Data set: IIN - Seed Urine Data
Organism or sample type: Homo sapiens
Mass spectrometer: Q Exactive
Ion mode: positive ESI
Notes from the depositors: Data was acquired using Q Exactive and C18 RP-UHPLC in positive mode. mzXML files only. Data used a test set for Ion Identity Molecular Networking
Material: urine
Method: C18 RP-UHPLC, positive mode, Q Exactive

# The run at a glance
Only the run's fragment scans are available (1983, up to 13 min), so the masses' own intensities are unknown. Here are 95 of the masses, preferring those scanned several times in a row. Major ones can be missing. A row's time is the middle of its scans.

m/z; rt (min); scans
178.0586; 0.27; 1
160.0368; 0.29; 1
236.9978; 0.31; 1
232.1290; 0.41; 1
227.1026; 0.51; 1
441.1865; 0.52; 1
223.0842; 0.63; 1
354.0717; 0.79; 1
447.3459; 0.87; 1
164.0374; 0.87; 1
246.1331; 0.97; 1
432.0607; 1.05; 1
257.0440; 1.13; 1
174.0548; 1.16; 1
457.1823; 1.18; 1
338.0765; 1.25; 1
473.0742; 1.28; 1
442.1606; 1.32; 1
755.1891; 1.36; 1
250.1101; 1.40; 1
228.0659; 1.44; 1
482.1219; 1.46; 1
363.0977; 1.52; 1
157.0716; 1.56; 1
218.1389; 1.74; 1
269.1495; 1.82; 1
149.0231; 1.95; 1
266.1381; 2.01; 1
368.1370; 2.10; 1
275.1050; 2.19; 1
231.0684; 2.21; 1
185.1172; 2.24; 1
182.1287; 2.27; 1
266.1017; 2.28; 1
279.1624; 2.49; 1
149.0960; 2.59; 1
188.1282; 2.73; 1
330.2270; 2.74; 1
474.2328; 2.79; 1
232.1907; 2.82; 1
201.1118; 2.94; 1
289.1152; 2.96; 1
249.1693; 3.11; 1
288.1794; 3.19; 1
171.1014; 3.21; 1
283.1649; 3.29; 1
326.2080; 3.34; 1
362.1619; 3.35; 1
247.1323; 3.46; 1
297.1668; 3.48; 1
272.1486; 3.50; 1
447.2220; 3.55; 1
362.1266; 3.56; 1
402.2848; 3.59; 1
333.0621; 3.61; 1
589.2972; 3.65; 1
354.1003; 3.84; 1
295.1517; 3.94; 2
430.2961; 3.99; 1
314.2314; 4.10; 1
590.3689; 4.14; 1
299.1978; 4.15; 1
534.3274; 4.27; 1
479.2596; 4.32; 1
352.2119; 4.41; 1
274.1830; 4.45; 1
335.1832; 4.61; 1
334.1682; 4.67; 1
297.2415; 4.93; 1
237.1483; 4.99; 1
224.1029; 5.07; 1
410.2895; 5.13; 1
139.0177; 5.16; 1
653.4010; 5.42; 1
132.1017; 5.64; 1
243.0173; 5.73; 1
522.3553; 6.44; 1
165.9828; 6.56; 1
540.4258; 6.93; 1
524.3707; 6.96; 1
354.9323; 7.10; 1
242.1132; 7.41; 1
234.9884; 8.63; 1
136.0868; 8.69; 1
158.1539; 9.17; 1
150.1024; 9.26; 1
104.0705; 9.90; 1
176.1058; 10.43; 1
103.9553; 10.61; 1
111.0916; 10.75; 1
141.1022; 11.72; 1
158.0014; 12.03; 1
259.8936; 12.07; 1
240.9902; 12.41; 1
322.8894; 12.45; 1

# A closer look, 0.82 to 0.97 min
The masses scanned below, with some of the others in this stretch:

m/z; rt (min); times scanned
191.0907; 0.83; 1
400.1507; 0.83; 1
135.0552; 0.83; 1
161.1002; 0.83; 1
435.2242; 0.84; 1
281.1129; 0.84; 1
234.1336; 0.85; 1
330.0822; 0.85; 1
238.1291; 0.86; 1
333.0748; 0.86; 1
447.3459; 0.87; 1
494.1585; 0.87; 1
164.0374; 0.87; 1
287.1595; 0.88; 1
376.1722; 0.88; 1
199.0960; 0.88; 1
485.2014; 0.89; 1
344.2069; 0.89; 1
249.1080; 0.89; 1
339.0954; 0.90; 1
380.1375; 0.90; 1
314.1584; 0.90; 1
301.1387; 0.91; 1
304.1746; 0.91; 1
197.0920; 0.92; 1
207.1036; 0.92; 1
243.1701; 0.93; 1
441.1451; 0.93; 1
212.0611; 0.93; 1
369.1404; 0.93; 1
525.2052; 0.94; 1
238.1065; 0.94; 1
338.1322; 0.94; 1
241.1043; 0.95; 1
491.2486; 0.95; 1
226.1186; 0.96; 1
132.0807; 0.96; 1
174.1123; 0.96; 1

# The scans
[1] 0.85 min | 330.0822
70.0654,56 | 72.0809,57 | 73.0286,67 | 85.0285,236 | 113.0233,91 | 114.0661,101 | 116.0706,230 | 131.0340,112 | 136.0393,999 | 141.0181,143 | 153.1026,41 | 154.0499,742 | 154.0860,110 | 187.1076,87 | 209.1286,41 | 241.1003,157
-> Composition C13H16NO9+; not identified further. Confidence 0.97. Likely class: Organooxygen compounds.
Fragment ions:
- 70.0654 = C4H8N+
- 72.0809 = C4H10N+
- 73.0286 = C3H5O2+
- 85.0285 = C4H5O2+
- 113.0233 = C5H5O3+
- 116.0706 = C5H10NO2+
- 131.0340 = C5H7O4+ loss of C8H9NO5
- 136.0393 = C7H6NO2+ loss of C6H10O7
- 141.0181 = C6H5O4+ loss of C7H11NO5
- 154.0499 = C7H8NO3+ loss of C6H8O6
- 154.0860 = C8H12NO2+ loss of C5H4O7

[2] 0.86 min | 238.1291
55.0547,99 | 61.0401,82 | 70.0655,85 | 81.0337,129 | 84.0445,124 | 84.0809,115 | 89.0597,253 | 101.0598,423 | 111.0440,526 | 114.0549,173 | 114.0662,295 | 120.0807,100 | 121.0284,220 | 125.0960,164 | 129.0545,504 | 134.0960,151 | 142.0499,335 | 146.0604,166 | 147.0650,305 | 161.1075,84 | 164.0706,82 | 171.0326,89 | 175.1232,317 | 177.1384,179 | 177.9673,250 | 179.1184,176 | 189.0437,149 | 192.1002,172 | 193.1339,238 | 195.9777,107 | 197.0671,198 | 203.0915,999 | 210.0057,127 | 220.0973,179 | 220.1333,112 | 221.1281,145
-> Losses from the precursor: H2O + NH3 to 203.0915, C3H9NO2 to 147.0650. Low-mass fragments fit 134.0960 C9H12N+, 114.0662 C4H8N3O+, 101.0598 C5H9O2+, 89.0597 C4H9O2+, 84.0809 C5H10N+, 70.0655 C4H8N+, 55.0547 C4H7+. Possible markers: 89.0597 (polyethylene glycol unit). Formula candidates: C9H20NO6+ 0.10. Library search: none.

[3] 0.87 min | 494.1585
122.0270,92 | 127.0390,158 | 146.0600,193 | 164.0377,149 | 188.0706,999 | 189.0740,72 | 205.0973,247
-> Low-mass fragments fit 127.0390 C6H7O3+. Formula candidates: C22H28N3O8S+ 0.35. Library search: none.

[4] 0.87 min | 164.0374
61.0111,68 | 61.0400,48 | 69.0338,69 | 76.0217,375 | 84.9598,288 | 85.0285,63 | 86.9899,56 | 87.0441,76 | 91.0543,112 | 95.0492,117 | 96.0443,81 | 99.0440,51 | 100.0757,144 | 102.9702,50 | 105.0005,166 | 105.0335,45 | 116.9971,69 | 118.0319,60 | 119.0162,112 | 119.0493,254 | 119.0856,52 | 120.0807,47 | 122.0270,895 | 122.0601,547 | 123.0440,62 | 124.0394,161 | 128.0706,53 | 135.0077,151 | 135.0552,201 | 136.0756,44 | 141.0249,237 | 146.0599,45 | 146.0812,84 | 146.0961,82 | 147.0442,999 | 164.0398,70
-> Ion C5H10NO3S+, likely [M+H]+ of C5H9NO3S; structure open.

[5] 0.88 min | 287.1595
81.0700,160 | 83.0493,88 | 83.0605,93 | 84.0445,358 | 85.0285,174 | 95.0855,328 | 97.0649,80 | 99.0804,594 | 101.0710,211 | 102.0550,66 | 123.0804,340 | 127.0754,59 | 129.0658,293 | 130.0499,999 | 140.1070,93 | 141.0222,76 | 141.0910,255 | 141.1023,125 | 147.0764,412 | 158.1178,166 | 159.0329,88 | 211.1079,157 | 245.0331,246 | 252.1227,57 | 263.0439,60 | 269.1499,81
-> Ion C13H23N2O5+, likely [M+H]+ of C13H22N2O5; structure open. Confidence 0.80. Likely class: Carboxylic acids and derivatives.
Fragment ions:
- 81.0700 = C6H9+
- 83.0493 = C5H7O+
- 83.0605 = C4H7N2+
- 84.0445 = C4H6NO+
- 85.0285 = C4H5O2+
- 95.0855 = C7H11+ loss of C6H12N2O5
- 97.0649 = C6H9O+ loss of C7H14N2O4
- 99.0804 = C6H11O+ loss of C7H12N2O4
- 101.0710 = C4H9N2O+ loss of C9H14O4
- 102.0550 = C4H8NO2+ loss of C9H15NO3
- 123.0804 = C8H11O+ loss of C5H12N2O4
- 127.0754 = C7H11O2+ loss of C6H12N2O3
- 129.0658 = C5H9N2O2+ loss of C8H14O3
- 130.0499 = C5H8NO3+ loss of C8H15NO2
- 140.1070 = C8H14NO+ loss of C5H9NO4
- 141.0910 = C8H13O2+ loss of C5H10N2O3
- 141.1023 = C7H13N2O+ loss of C6H10O4
- 147.0764 = C5H11N2O3+ loss of C8H12O2
- 158.1178 = C8H16NO2+ loss of C5H7NO3
- 211.1079 = C10H15N2O3+ loss of C3H8O2
- 252.1227 = C13H18NO4+ loss of H2O + NH3
- 269.1499 = C13H21N2O4+ loss of H2O

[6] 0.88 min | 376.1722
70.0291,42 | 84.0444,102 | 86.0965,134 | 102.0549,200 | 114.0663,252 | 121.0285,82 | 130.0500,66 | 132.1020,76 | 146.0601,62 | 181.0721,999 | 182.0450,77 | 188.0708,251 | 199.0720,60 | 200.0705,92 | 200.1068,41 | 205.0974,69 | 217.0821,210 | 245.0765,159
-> Ion C15H26N3O8+, likely [M+H]+ of C15H25N3O8; structure open. A better scan would help confirm this. Confidence 0.83.
Fragment ions:
- 70.0291 = C3H4NO+
- 84.0444 = C4H6NO+
- 86.0965 = C5H12N+
- 102.0549 = C4H8NO2+
- 114.0663 = C4H8N3O+
- 121.0285 = C7H5O2+
- 130.0500 = C5H8NO3+
- 132.1020 = C6H14NO2+
- 146.0601 = C9H8NO+
- 182.0450 = C8H8NO4+ loss of C7H18N2O4
- 188.0708 = C11H10NO2+
- 199.0720 = C8H11N2O4+ loss of C7H15NO4
- 200.0705 = C12H10NO2+
- 200.1068 = C13H14NO+
- 205.0974 = C11H13N2O2+
- 217.0821 = C8H13N2O5+ loss of C7H13NO3
- 245.0765 = C9H13N2O6+ loss of C6H13NO2

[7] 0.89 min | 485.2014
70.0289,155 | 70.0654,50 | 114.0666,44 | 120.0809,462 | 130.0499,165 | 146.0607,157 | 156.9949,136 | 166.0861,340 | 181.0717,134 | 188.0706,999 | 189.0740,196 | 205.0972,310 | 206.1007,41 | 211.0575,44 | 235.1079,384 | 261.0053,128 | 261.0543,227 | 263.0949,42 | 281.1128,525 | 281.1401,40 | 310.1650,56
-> Ion C24H29N4O7+, likely [M+H]+ of C24H28N4O7; structure open. Confidence 0.77.
Fragment ions:
- 70.0289 = C3H4NO+
- 70.0654 = C4H8N+
- 114.0666 = C4H8N3O+
- 120.0809 = C8H10N+
- 130.0499 = C5H8NO3+
- 146.0607 = C9H8NO+
- 166.0861 = C9H12NO2+
- 181.0717 = C7H9N4O2+
- 188.0706 = C11H10NO2+
- 205.0972 = C11H13N2O2+
- 235.1079 = C12H15N2O3+
- 261.0543 = C17H9O3+
- 281.1128 = C13H17N2O5+
- 281.1401 = C16H17N4O+
- 310.1650 = C16H24NO5+ loss of C8H5N3O2
Chance of each structure:
- NC(Cc1ccccc1)C(=O)NCC(=O)NC(CC(=O)O)C(=O)NC(Cc1ccccc1)C(=O)O as [M+H]+ (in silico) 0.06
- O=C(O)CC(NC(Cc1c[nH]c2ccccc12)C(=O)O)C(=O)NC(Cc1ccccc1)C(=O)O as [M+NH4]+ (in silico) 0.05
- something else 0.89

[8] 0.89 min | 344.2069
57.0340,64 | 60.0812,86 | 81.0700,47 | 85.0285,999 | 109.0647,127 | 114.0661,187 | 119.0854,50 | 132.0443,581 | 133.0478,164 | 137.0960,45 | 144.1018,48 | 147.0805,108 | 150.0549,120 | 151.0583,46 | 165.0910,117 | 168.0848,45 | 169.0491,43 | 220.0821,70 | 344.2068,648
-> [M+H]+ of CAR 10:2;O2, C17H29NO6 (rule-based lipid annotation).
Fragment ions:
- 57.0340 = C3H5O+
- 60.0812 = C3H10N+
- 81.0700 = C6H9+
- 85.0285 = C4H5O2+
- 109.0647 = C7H9O+
- 119.0854 = C9H11+
- 132.0443 = C8H6NO+
- 137.0960 = C9H13O+
- 144.1018 = C7H14NO2+
- 147.0805 = C10H11O+
- 150.0549 = C8H8NO2+
- 165.0910 = C10H13O2+ loss of C7H17NO4
- 169.0491 = C8H9O4+ loss of C9H21NO2
- 220.0821 = C8H14NO6+ loss of C9H16
- 344.2068 = C17H30NO6+ (precursor)

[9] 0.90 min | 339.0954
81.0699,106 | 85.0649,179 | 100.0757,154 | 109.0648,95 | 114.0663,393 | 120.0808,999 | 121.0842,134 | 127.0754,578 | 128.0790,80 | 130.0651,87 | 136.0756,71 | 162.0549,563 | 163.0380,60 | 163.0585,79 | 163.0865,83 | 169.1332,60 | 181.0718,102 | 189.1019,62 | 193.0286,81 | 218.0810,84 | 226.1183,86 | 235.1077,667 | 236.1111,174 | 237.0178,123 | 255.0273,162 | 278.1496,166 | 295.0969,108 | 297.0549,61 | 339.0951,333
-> Ion C13H20KN2O6+, likely [M+K]+ of C13H20N2O6; structure open. Confidence 0.80. Likely class: Carboxylic acids and derivatives. This ion alone may not settle the call.
Fragment ions:
- 81.0699 = C6H9+
- 85.0649 = C5H9O+
- 100.0757 = C5H10NO+
- 109.0648 = C7H9O+
- 120.0808 = C8H10N+
- 127.0754 = C7H11O2+
- 130.0651 = C9H8N+
- 136.0756 = C8H10NO+
- 162.0549 = C9H8NO2+
- 163.0380 = C9H7O3+
- 163.0865 = C9H11N2O+ loss of C4H9KO5
- 169.1332 = C9H17N2O+ loss of C4H3KO5
- 189.1019 = C11H13N2O+
- 218.0810 = C12H12NO3+
- 235.1077 = C12H15N2O3+
- 237.0178 = C12H8KNO2+•
- 255.0273 = C9H12KO6+ loss of C4H8N2
- 339.0951 = C13H20KN2O6+ (precursor)

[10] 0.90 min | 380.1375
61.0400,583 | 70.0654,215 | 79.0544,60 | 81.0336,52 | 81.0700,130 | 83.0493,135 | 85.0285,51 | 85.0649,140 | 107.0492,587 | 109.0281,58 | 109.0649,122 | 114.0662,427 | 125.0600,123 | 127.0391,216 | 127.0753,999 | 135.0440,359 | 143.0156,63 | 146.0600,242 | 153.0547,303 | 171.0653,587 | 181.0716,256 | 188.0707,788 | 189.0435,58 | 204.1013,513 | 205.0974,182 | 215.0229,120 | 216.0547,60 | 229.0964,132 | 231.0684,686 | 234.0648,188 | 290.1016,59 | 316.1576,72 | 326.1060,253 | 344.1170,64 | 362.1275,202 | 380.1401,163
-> Losses from the precursor: H2O to 362.1275, 3 H2O to 326.1060. Low-mass fragments fit 153.0547 C8H9O3+, 127.0753 C7H11O2+, 127.0391 C6H7O3+, 125.0600 C7H9O2+, 114.0662 C4H8N3O+, 109.0649 C7H9O+, 107.0492 C7H7O+, 85.0649 C5H9O+, 85.0285 C4H5O2+, 83.0493 C5H7O+, 81.0700 C6H9+, 81.0336 C5H5O+, 79.0544 C6H7+, 70.0654 C4H8N+. Possible markers: 70.0654 (proline immonium). Formula: undetermined. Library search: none.

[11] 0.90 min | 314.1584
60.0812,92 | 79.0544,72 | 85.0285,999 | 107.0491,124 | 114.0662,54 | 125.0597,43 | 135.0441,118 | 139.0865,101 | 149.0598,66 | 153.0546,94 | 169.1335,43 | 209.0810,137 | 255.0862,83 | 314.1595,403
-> Composition C15H24NO6+; not identified further. Confidence 1.00. Likely class: Fatty Acyls.
Fragment ions:
- 60.0812 = C3H10N+
- 79.0544 = C6H7+
- 85.0285 = C4H5O2+
- 107.0491 = C7H7O+
- 125.0597 = C7H9O2+ loss of C8H15NO4
- 135.0441 = C8H7O2+ loss of C7H17NO4
- 149.0598 = C9H9O2+ loss of C6H15NO4
- 153.0546 = C8H9O3+ loss of C7H15NO3
- 209.0810 = C11H13O4+ loss of C4H11NO2
- 255.0862 = C12H15O6+ loss of C3H9N
- 314.1595 = C15H24NO6+ (precursor)

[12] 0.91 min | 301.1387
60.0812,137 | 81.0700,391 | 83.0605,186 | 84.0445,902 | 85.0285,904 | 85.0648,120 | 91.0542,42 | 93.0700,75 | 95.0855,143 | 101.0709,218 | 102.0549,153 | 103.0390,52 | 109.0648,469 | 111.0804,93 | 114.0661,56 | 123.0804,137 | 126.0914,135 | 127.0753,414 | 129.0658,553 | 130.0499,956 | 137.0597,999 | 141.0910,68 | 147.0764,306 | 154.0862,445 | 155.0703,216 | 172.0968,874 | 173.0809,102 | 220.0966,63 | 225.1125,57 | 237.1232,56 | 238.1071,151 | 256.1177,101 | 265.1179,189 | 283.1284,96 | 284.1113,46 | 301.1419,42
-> Comes out with scan 9, and together they fit one molecule, C13H20N2O6, as [M+K]+ there and [M+H]+ here. That would make the ion C13H21N2O6+.
Fragment ions:
- 60.0812 = C3H10N+
- 81.0700 = C6H9+
- 83.0605 = C4H7N2+
- 84.0445 = C4H6NO+
- 85.0285 = C4H5O2+
- 85.0648 = C5H9O+
- 91.0542 = C7H7+
- 93.0700 = C7H9+
- 95.0855 = C7H11+
- 101.0709 = C4H9N2O+
- 102.0549 = C4H8NO2+ loss of C9H13NO4
- 103.0390 = C4H7O3+ loss of C9H14N2O3
- 109.0648 = C7H9O+ loss of C6H12N2O5
- 111.0804 = C7H11O+ loss of C6H10N2O5
- 123.0804 = C8H11O+ loss of C5H10N2O5
- 126.0914 = C7H12NO+ loss of C6H9NO5
- 127.0753 = C7H11O2+ loss of C6H10N2O4
- 129.0658 = C5H9N2O2+ loss of C8H12O4
- 130.0499 = C5H8NO3+ loss of C8H13NO3
- 137.0597 = C8H9O2+ loss of C5H12N2O4
- 141.0910 = C8H13O2+ loss of C5H8N2O4
- 147.0764 = C5H11N2O3+ loss of C8H10O3
- 154.0862 = C8H12NO2+ loss of C5H9NO4
- 155.0703 = C8H11O3+ loss of C5H10N2O3
- 172.0968 = C8H14NO3+ loss of C5H7NO3
- 173.0809 = C8H13O4+ loss of C5H8N2O2
- 220.0966 = C12H14NO3+
- 225.1125 = C12H17O4+ loss of CH4N2O2
- 237.1232 = C12H17N2O3+ loss of CH2O2 + H2O
- 238.1071 = C12H16NO4+ loss of CH5NO2
- 256.1177 = C12H18NO5+ loss of CH3NO
- 265.1179 = C13H17N2O4+ loss of 2 H2O
- 283.1284 = C13H19N2O5+ loss of H2O
- 301.1419 = C13H21N2O6+ (precursor)

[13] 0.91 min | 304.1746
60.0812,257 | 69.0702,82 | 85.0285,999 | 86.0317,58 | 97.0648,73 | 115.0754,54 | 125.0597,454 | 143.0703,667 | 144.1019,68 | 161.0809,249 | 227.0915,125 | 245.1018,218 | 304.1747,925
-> Level 3: CAR 7:1;O2 | C14H25NO6 | [M+H]+.
Fragment ions:
- 60.0812 = C3H10N+
- 69.0702 = C5H9+
- 85.0285 = C4H5O2+
- 97.0648 = C6H9O+
- 115.0754 = C6H11O2+ loss of C8H15NO4
- 125.0597 = C7H9O2+ loss of C7H17NO4
- 143.0703 = C7H11O3+ loss of C7H15NO3
- 144.1019 = C7H14NO2+ loss of C7H12O4
- 161.0809 = C7H13O4+ loss of C7H13NO2
- 227.0915 = C11H15O5+
- 245.1018 = C11H17O6+ loss of C3H9N
- 304.1747 = C14H26NO6+ (precursor)

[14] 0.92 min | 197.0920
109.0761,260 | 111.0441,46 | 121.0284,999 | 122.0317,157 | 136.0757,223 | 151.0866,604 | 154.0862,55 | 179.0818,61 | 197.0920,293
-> Composition C9H13N2O3+; not identified further. Confidence 0.99.
Fragment ions:
- 109.0761 = C6H9N2+ loss of C3H4O3
- 111.0441 = C6H7O2+ loss of C3H6N2O
- 121.0284 = C7H5O2+ loss of C2H8N2O
- 136.0757 = C8H10NO+ loss of CH3NO2
- 151.0866 = C8H11N2O+ loss of CH2O2
- 154.0862 = C8H12NO2+ loss of HNCO
- 179.0818 = C9H11N2O2+ loss of H2O
- 197.0920 = C9H13N2O3+ (precursor)

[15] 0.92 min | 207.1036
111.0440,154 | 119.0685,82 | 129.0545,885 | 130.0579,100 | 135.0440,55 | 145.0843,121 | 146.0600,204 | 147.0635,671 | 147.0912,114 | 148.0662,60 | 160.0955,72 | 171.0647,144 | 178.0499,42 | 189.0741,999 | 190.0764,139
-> Tentative composition C11H13N2O2+. The selected precursor is its M+2 isotope peak.

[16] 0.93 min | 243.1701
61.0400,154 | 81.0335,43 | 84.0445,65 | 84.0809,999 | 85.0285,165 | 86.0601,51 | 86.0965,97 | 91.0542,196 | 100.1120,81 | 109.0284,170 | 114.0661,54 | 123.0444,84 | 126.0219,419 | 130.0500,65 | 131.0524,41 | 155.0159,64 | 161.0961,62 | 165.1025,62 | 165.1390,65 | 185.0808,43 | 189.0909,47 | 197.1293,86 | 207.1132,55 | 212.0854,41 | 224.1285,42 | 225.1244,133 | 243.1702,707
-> Ion C12H23N2O3+, likely [M+H]+ of C12H22N2O3; structure open. Confidence 0.91. Likely class: Carboxylic acids and derivatives.
Fragment ions:
- 81.0335 = C5H5O+ loss of C7H18N2O2
- 84.0445 = C4H6NO+ loss of C8H17NO2
- 84.0809 = C5H10N+ loss of C7H13NO3
- 85.0285 = C4H5O2+ loss of C8H18N2O
- 86.0601 = C4H8NO+ loss of C8H15NO2
- 86.0965 = C5H12N+ loss of C7H11NO3
- 91.0542 = C7H7+
- 100.1120 = C6H14N+ loss of C6H9NO3
- 109.0284 = C6H5O2+
- 123.0444 = C7H7O2+
- 130.0500 = C5H8NO3+ loss of C7H15N
- 161.0961 = C11H13O+
- 165.1025 = C9H13N2O+
- 165.1390 = C10H17N2+ loss of C2H6O3
- 197.1293 = C10H17N2O2+ loss of C2H6O
- 243.1702 = C12H23N2O3+ (precursor)

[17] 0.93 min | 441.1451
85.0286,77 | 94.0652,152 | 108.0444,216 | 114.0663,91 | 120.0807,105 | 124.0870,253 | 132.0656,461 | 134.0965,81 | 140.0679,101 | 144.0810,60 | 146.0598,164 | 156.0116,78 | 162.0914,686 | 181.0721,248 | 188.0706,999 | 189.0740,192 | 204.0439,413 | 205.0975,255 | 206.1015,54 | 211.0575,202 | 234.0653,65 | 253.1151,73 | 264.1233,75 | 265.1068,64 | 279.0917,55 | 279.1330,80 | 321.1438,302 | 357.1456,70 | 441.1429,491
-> [M+H]+ of C18H24N4O7S; best candidate, uncertain: Cc1cc(C)nc(NS(=O)(=O)c2ccc(NC3OC(CO)C(O)C(O)C3O)cc2)n1. Confidence 0.65. Likely class: Benzene and substituted derivatives.
Fragment ions:
- 85.0286 = C4H5O2+
- 94.0652 = C6H8N+
- 108.0444 = C6H6NO+
- 114.0663 = C4H8N3O+
- 120.0807 = C8H10N+
- 124.0870 = C6H10N3+
- 132.0656 = C5H10NO3+
- 134.0965 = C9H12N+
- 144.0810 = C10H10N+
- 146.0598 = C9H8NO+
- 156.0116 = C6H6NO2S+
- 162.0914 = C10H12NO+
- 181.0721 = C7H9N4O2+
- 188.0706 = C11H10NO2+
- 205.0975 = C11H13N2O2+
- 211.0575 = C14H11S+
- 234.0653 = C14H8N3O+
- 253.1151 = C7H17N4O6+ loss of C11H8OS
- 264.1233 = C14H18NO4+ loss of C4H7N3O3S
- 265.1068 = C14H17O5+ loss of C4H8N4O2S
- 279.0917 = C12H15N4O2S+ loss of C6H10O5
- 279.1330 = C14H19N2O4+ loss of C4H6N2O3S
- 321.1438 = C16H21N2O5+ loss of C2H4N2O2S
- 441.1429 = C18H25N4O7S+ (precursor)
Chance of each structure for C18H24N4O7S [M+H]+:
- Cc1cc(C)nc(NS(=O)(=O)c2ccc(NC3OC(CO)C(O)C(O)C3O)cc2)n1 0.65
- something else 0.35

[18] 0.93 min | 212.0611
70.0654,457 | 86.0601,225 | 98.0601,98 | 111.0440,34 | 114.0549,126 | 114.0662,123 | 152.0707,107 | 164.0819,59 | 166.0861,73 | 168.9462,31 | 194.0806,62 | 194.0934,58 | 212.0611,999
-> Low-mass fragments fit 152.0707 C8H10NO2+. Formula: undetermined. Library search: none.

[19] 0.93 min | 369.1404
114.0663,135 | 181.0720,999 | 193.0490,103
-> Formula candidates: C15H21N4O7+ 0.56. If right, neutral C15H20N4O7, [M+H]+. Under C15H21N4O7+: assigned product ions: 193.0490 C10H9O4+, 181.0720 C7H9N4O2+, 114.0663 C4H8N3O+. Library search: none.

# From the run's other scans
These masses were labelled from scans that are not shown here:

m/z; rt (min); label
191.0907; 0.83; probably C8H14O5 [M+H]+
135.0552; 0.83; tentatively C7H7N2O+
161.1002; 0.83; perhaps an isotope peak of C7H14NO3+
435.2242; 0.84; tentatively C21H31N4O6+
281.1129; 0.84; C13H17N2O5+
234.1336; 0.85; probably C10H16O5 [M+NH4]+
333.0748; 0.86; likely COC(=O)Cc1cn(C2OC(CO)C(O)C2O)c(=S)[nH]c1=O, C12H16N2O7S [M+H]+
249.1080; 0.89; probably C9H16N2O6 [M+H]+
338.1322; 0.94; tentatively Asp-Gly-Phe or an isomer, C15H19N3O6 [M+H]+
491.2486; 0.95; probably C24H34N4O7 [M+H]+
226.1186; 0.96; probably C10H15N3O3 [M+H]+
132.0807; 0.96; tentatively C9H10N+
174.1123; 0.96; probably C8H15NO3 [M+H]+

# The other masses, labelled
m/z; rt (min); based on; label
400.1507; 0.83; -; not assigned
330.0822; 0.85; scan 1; C13H16NO9+
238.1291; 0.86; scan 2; not assigned
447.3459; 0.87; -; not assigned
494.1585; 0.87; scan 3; not assigned
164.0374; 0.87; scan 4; probably C5H9NO3S [M+H]+
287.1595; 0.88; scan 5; probably C13H22N2O5 [M+H]+
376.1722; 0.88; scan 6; probably C15H25N3O8 [M+H]+
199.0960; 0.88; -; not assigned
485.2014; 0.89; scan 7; probably C24H28N4O7 [M+H]+
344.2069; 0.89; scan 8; CAR 10:2;O2, C17H29NO6 [M+H]+
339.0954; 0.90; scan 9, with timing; probably [M+K]+ of the molecule that gives 301.1387 (C13H20N2O6)
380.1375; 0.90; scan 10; not assigned
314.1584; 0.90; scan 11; C15H24NO6+
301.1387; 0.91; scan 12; probably C13H20N2O6 [M+H]+
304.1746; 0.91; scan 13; CAR 7:1;O2, C14H25NO6 [M+H]+
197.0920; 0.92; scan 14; C9H13N2O3+
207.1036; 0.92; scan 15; perhaps an isotope peak of C11H13N2O2+
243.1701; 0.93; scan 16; probably C12H22N2O3 [M+H]+
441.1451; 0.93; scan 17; tentatively Cc1cc(C)nc(NS(=O)(=O)c2ccc(NC3OC(CO)C(O)C(O)C3O)cc2)n1, C18H24N4O7S [M+H]+
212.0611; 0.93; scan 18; not assigned
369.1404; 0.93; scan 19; not assigned
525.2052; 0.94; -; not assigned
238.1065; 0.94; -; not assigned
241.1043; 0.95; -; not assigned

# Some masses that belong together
- At 0.91 min, 2 masses probably come from one molecule, C13H20N2O6: 301.1387 [M+H]+ and 339.0954 [M+K]+.